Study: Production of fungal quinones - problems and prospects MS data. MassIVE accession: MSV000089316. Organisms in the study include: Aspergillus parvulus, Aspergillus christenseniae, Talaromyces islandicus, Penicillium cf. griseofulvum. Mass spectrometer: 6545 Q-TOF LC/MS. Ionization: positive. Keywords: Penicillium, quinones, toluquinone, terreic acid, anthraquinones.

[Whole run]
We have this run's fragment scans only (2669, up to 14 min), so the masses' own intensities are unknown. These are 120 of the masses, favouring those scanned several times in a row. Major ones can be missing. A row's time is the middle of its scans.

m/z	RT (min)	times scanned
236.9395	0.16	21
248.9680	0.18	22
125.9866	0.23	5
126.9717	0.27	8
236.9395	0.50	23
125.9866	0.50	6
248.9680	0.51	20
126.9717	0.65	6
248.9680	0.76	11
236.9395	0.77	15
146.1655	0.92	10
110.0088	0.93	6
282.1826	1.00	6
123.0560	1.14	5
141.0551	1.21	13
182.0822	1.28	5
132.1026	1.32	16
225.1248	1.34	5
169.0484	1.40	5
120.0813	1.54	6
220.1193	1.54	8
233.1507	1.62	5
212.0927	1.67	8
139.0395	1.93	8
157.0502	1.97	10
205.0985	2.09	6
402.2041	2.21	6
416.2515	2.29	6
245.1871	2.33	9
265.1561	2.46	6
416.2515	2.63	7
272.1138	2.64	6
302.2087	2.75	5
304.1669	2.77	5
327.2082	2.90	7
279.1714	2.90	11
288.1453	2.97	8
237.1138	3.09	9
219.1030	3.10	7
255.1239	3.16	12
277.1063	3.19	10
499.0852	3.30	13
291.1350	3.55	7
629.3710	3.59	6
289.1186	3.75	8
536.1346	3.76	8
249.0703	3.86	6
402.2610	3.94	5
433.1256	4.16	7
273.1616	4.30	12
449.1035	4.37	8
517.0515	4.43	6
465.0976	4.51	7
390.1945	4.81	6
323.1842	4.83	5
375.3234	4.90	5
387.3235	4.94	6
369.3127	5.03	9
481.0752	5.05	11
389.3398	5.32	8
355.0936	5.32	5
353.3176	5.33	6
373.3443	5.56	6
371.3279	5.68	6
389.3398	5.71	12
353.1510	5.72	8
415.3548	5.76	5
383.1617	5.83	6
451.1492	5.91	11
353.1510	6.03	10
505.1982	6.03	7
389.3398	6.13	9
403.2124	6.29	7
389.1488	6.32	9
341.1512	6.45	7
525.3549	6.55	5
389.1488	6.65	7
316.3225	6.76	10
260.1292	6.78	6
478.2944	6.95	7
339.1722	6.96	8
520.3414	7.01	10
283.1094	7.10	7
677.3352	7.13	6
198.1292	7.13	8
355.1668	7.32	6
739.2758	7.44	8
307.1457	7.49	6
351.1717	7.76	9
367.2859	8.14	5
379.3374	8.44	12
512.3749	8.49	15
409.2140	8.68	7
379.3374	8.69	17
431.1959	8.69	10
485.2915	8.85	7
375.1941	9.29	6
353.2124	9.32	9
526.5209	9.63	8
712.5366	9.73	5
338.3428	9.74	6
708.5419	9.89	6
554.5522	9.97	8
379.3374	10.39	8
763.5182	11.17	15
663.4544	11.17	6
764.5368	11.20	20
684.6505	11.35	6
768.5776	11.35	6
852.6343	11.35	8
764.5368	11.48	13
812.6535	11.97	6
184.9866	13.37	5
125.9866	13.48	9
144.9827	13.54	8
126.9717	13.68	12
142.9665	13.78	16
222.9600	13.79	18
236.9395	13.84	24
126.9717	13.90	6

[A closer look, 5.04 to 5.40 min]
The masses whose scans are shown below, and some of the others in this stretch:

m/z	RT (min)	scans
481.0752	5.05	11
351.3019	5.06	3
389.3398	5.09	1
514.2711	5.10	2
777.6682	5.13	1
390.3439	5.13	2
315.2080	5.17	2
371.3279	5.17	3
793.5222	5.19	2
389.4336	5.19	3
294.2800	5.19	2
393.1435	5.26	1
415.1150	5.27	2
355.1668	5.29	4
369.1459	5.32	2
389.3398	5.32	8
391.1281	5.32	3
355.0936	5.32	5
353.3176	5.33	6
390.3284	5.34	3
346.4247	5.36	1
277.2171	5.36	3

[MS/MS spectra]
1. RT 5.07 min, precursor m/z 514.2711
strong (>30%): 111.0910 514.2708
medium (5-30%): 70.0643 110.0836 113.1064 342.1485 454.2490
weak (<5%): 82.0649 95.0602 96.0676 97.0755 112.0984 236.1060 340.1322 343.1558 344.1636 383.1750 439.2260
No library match. Formula: undetermined. By mass alone: 113.1064 C6H13N2+, 111.0910 C6H11N2+, 97.0755 C5H9N2+, 70.0643 C4H8N+.

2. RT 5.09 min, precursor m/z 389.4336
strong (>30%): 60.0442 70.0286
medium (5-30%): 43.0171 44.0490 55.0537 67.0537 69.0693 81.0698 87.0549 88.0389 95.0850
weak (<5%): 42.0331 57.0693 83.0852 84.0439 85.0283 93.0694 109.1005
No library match. Formula: undetermined. By mass alone: 88.0389 C3H6NO2+, 87.0549 C3H7N2O+, 70.0286 C3H4NO+, 60.0442 C2H6NO+, 55.0537 C4H7+.

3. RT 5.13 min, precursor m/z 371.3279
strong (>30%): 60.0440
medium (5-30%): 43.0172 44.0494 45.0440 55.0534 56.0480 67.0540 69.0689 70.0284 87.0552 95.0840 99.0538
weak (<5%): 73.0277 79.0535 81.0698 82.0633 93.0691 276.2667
Assigned ions: 70.0284 C3H4NO+, 69.0689 C5H9+, 67.0540 C5H7+, 60.0440 C2H6NO+, 44.0494 C2H6N+, 43.0172 C2H3O+. Tentative composition C21H43N2O3+.

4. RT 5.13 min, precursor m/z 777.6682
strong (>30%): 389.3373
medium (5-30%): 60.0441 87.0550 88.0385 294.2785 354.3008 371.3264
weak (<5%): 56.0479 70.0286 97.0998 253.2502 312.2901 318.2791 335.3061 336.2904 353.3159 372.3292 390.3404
Possibly a dimer of the ion at 389.3373. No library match. Formula: undetermined. By mass alone: 88.0385 C3H6NO2+, 87.0550 C3H7N2O+, 60.0441 C2H6NO+.

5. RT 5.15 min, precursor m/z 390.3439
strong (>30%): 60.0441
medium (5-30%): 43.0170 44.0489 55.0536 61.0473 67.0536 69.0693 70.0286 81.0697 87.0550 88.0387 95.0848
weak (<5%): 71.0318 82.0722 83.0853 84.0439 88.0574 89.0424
Tentative composition C21H45N2O4+. What was isolated is the M+1 isotope of that ion.

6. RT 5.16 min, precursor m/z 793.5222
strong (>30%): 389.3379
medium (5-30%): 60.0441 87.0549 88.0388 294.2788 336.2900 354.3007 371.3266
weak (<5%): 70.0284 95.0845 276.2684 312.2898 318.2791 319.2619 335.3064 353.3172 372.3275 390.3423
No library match. Formula: undetermined. By mass alone: 88.0388 C3H6NO2+, 87.0549 C3H7N2O+, 60.0441 C2H6NO+.

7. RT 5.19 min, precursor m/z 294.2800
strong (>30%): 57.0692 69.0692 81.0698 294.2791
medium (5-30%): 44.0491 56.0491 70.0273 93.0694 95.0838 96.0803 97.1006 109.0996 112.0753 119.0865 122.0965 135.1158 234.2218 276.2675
Assigned ions: 81.0698 C6H9+, 69.0692 C5H9+, 57.0692 C4H9+, 56.0491 C3H6N+. Ion C19H36NO+, likely [M+H]+ of C19H35NO; structure open.

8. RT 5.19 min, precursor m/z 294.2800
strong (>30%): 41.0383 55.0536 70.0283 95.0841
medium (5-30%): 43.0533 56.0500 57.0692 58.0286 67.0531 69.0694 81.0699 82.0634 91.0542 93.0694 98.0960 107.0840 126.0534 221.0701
Tentative composition C19H36NO+. This scan alone may not settle the call.

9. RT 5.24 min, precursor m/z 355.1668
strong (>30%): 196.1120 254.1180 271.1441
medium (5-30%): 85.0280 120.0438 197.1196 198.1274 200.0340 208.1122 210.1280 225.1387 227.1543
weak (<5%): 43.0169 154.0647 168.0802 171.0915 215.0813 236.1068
Fragment formulas: 271.1441 C16H19N2O2+, 196.1120 C14H14N+. Ion C20H23N2O4+, likely [M+H]+ of C20H22N2O4; structure open.

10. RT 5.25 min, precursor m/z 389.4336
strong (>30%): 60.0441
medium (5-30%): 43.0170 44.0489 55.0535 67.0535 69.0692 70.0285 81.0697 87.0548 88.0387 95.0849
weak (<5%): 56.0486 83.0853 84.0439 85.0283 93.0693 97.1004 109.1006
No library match. Formula: undetermined. By mass alone: 88.0387 C3H6NO2+, 87.0548 C3H7N2O+, 70.0285 C3H4NO+, 60.0441 C2H6NO+, 44.0489 C2H6N+.

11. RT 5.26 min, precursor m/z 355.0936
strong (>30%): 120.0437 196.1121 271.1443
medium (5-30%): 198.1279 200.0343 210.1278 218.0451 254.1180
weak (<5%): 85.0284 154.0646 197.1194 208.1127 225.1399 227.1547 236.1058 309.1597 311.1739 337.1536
Tentative composition C18H15N2O6+. This scan alone may not settle the call.

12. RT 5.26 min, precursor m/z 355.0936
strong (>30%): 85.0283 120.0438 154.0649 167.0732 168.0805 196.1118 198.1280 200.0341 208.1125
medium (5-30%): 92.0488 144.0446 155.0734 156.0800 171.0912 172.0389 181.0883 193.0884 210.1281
Fragment formulas: 208.1125 C15H14N+, 168.0805 C12H10N+, 154.0649 C11H8N+. Ion C18H15N2O6+, likely [M+H]+ of C18H14N2O6; structure open.
Candidates for C18H14N2O6 [M+H]+, with the chance of each: O=C(C=CC(=O)Nc1ccccc1C(=O)O)Nc1ccccc1C(=O)O, p=0.40 | O=C(O)C=CC(=O)Nc1ccccc1C(=O)Nc1cccc(C(=O)O)c1, p=0.10 | not listed, p=0.50

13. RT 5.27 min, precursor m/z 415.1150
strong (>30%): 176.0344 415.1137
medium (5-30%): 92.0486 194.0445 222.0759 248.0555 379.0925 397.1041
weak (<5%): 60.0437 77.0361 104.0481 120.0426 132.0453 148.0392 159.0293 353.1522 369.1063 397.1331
Assigned ions: 248.0555 C12H10NO5+, 176.0344 C9H6NO3+. Tentative composition C20H19N2O8+.

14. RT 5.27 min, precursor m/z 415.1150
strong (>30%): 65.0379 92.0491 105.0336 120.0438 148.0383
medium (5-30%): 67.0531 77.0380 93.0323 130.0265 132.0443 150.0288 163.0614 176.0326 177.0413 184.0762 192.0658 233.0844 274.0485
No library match. Formula candidates: C20H19N2O8+, score 0.24. By mass alone: 150.0288 C6H4N3O2+, 92.0491 C6H6N+, 77.0380 C6H5+, 65.0379 C5H5+.

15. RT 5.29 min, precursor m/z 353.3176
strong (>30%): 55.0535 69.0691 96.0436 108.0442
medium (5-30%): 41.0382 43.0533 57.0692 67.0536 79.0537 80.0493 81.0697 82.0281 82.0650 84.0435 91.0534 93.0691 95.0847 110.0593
Ion C21H41N2O2+, likely [M+H]+ of C21H40N2O2; structure open. This scan alone may not settle the call.

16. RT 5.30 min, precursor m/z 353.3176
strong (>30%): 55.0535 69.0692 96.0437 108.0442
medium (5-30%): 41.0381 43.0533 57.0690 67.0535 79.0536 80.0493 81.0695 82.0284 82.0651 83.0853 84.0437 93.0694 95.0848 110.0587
Ion C21H41N2O2+, likely [M+H]+ of C21H40N2O2; structure open. This scan alone may not settle the call.

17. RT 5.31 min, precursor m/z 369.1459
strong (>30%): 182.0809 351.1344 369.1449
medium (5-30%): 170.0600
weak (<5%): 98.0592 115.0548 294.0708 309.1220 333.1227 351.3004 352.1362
Ion C20H21N2O5+, likely [M+H]+ of C20H20N2O5; structure open. This scan alone may not settle the call.

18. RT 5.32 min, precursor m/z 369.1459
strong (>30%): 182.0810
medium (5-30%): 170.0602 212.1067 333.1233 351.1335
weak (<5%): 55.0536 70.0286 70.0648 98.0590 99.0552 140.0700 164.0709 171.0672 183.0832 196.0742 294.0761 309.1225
Peaks explained: 351.1335 C20H19N2O4+, 333.1233 C20H17N2O3+, 212.1067 C14H14NO+, 182.0810 C9H12NO3+, 170.0602 C11H8NO+, 98.0590 C5H8NO+. Ion C20H21N2O5+, likely [M+H]+ of C20H20N2O5; structure open.

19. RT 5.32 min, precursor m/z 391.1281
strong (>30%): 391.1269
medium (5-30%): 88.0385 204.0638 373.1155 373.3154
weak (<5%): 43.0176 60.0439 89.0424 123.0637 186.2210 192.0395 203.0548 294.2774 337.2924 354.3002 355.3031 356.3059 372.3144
Appears at about the same time as scan 17, and the two masses fit one molecule, C20H20N2O5, as [M+H]+ there and [M+Na]+ here. The ion is then C20H20N2NaO5+.

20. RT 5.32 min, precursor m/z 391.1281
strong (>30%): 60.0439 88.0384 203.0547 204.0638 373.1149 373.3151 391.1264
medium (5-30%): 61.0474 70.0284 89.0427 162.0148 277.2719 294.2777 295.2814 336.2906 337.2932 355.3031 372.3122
Comes out with scan 17, and the two masses fit one molecule, C20H20N2O5, as [M+H]+ there and [M+Na]+ here. The ion is then C20H20N2NaO5+.

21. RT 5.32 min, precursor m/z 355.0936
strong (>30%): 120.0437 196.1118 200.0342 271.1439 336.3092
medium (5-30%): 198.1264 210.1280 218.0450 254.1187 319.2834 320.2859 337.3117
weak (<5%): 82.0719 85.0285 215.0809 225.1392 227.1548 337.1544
Tentative composition C18H15N2O6+. This scan alone may not settle the call.

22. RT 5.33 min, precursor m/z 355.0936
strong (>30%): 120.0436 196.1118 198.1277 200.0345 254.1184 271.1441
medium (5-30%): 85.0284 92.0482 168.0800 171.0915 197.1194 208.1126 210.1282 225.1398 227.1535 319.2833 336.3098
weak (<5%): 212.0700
Tentative composition C18H15N2O6+. This scan alone may not settle the call.

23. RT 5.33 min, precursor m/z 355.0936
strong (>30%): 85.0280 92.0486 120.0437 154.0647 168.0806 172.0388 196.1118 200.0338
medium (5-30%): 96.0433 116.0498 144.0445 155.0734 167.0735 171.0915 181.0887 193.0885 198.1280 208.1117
Assigned product ions: 200.0338 C11H6NO3+, 120.0437 C7H6NO+, 85.0280 C4H5O2+. Ion C18H15N2O6+, likely [M+H]+ of C18H14N2O6; structure open.
Candidates for C18H14N2O6 [M+H]+, with the chance of each: O=C(C=CC(=O)Nc1ccccc1C(=O)O)Nc1ccccc1C(=O)O, p=0.40 | O=C(O)C=CC(=O)Nc1ccccc1C(=O)Nc1cccc(C(=O)O)c1, p=0.10 | not listed, p=0.50

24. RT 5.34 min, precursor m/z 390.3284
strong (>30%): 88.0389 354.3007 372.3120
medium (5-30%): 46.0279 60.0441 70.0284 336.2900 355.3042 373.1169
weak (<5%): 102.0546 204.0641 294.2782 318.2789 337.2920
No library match. Formula: undetermined. By mass alone: 88.0389 C3H6NO2+, 70.0284 C3H4NO+, 60.0441 C2H6NO+.

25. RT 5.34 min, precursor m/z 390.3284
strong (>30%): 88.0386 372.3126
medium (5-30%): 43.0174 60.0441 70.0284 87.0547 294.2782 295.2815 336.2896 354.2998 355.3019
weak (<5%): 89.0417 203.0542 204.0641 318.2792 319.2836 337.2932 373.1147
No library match. Formula: undetermined. By mass alone: 88.0386 C3H6NO2+, 87.0547 C3H7N2O+, 70.0284 C3H4NO+, 60.0441 C2H6NO+, 43.0174 C2H3O+.

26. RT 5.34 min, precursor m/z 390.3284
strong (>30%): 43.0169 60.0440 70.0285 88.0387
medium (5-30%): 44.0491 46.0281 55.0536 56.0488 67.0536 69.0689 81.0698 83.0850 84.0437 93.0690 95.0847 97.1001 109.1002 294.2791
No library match. Formula: undetermined. By mass alone: 88.0387 C3H6NO2+, 70.0285 C3H4NO+, 60.0440 C2H6NO+, 55.0536 C4H7+, 43.0169 C2H3O+.

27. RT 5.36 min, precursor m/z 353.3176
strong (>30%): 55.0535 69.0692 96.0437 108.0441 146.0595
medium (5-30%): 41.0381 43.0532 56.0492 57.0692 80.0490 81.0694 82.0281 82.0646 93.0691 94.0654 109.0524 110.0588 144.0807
Ion C21H41N2O2+, likely [M+H]+ of C21H40N2O2; structure open. This scan alone may not settle the call.

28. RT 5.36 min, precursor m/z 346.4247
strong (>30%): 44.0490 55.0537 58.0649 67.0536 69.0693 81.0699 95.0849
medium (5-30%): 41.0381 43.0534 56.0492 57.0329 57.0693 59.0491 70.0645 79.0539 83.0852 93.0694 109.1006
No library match. Formula: undetermined. By mass alone: 95.0849 C7H11+, 81.0699 C6H9+, 67.0536 C5H7+, 55.0537 C4H7+, 44.0490 C2H6N+.

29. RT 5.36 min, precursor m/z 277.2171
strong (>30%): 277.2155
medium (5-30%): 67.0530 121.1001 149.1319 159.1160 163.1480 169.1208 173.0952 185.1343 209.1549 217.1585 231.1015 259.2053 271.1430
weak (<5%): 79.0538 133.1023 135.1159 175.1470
Peaks explained: 163.1480 C12H19+, 149.1319 C11H17+, 121.1001 C9H13+, 67.0530 C5H7+. The ion is C18H29O2+.

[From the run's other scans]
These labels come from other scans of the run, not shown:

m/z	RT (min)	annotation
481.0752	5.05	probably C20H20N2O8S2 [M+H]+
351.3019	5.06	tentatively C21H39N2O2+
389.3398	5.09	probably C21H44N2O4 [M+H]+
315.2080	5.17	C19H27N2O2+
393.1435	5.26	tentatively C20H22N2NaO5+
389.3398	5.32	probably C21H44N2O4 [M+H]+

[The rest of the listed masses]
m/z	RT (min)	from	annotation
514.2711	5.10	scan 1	unassigned
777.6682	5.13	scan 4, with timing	probably [2M+H]+ of the molecule that gives 389.3398 (C21H44N2O4)
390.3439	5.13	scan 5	perhaps an isotope peak of C21H45N2O4+
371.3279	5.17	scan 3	tentatively C21H43N2O3+
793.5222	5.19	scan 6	unassigned
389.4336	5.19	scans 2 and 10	unassigned
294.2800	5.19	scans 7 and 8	probably C19H35NO [M+H]+
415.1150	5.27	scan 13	tentatively C20H19N2O8+
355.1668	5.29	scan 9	probably C20H22N2O4 [M+H]+
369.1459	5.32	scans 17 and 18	probably C20H20N2O5 [M+H]+
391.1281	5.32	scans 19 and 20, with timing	probably [M+Na]+ of the molecule that gives 369.1459 (C20H20N2O5)
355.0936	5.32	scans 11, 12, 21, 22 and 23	probably C18H14N2O6 [M+H]+
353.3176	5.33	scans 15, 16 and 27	probably C21H40N2O2 [M+H]+
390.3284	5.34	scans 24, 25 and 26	unassigned
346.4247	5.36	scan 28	unassigned
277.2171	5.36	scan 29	C18H29O2+

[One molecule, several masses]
- At 5.09 min, 2 masses probably come from one molecule, C21H44N2O4: 389.3398 [M+H]+ and 777.6682 [2M+H]+.
- At 5.32 min, 2 masses probably come from one molecule, C20H20N2O5: 369.1459 [M+H]+ and 391.1281 [M+Na]+.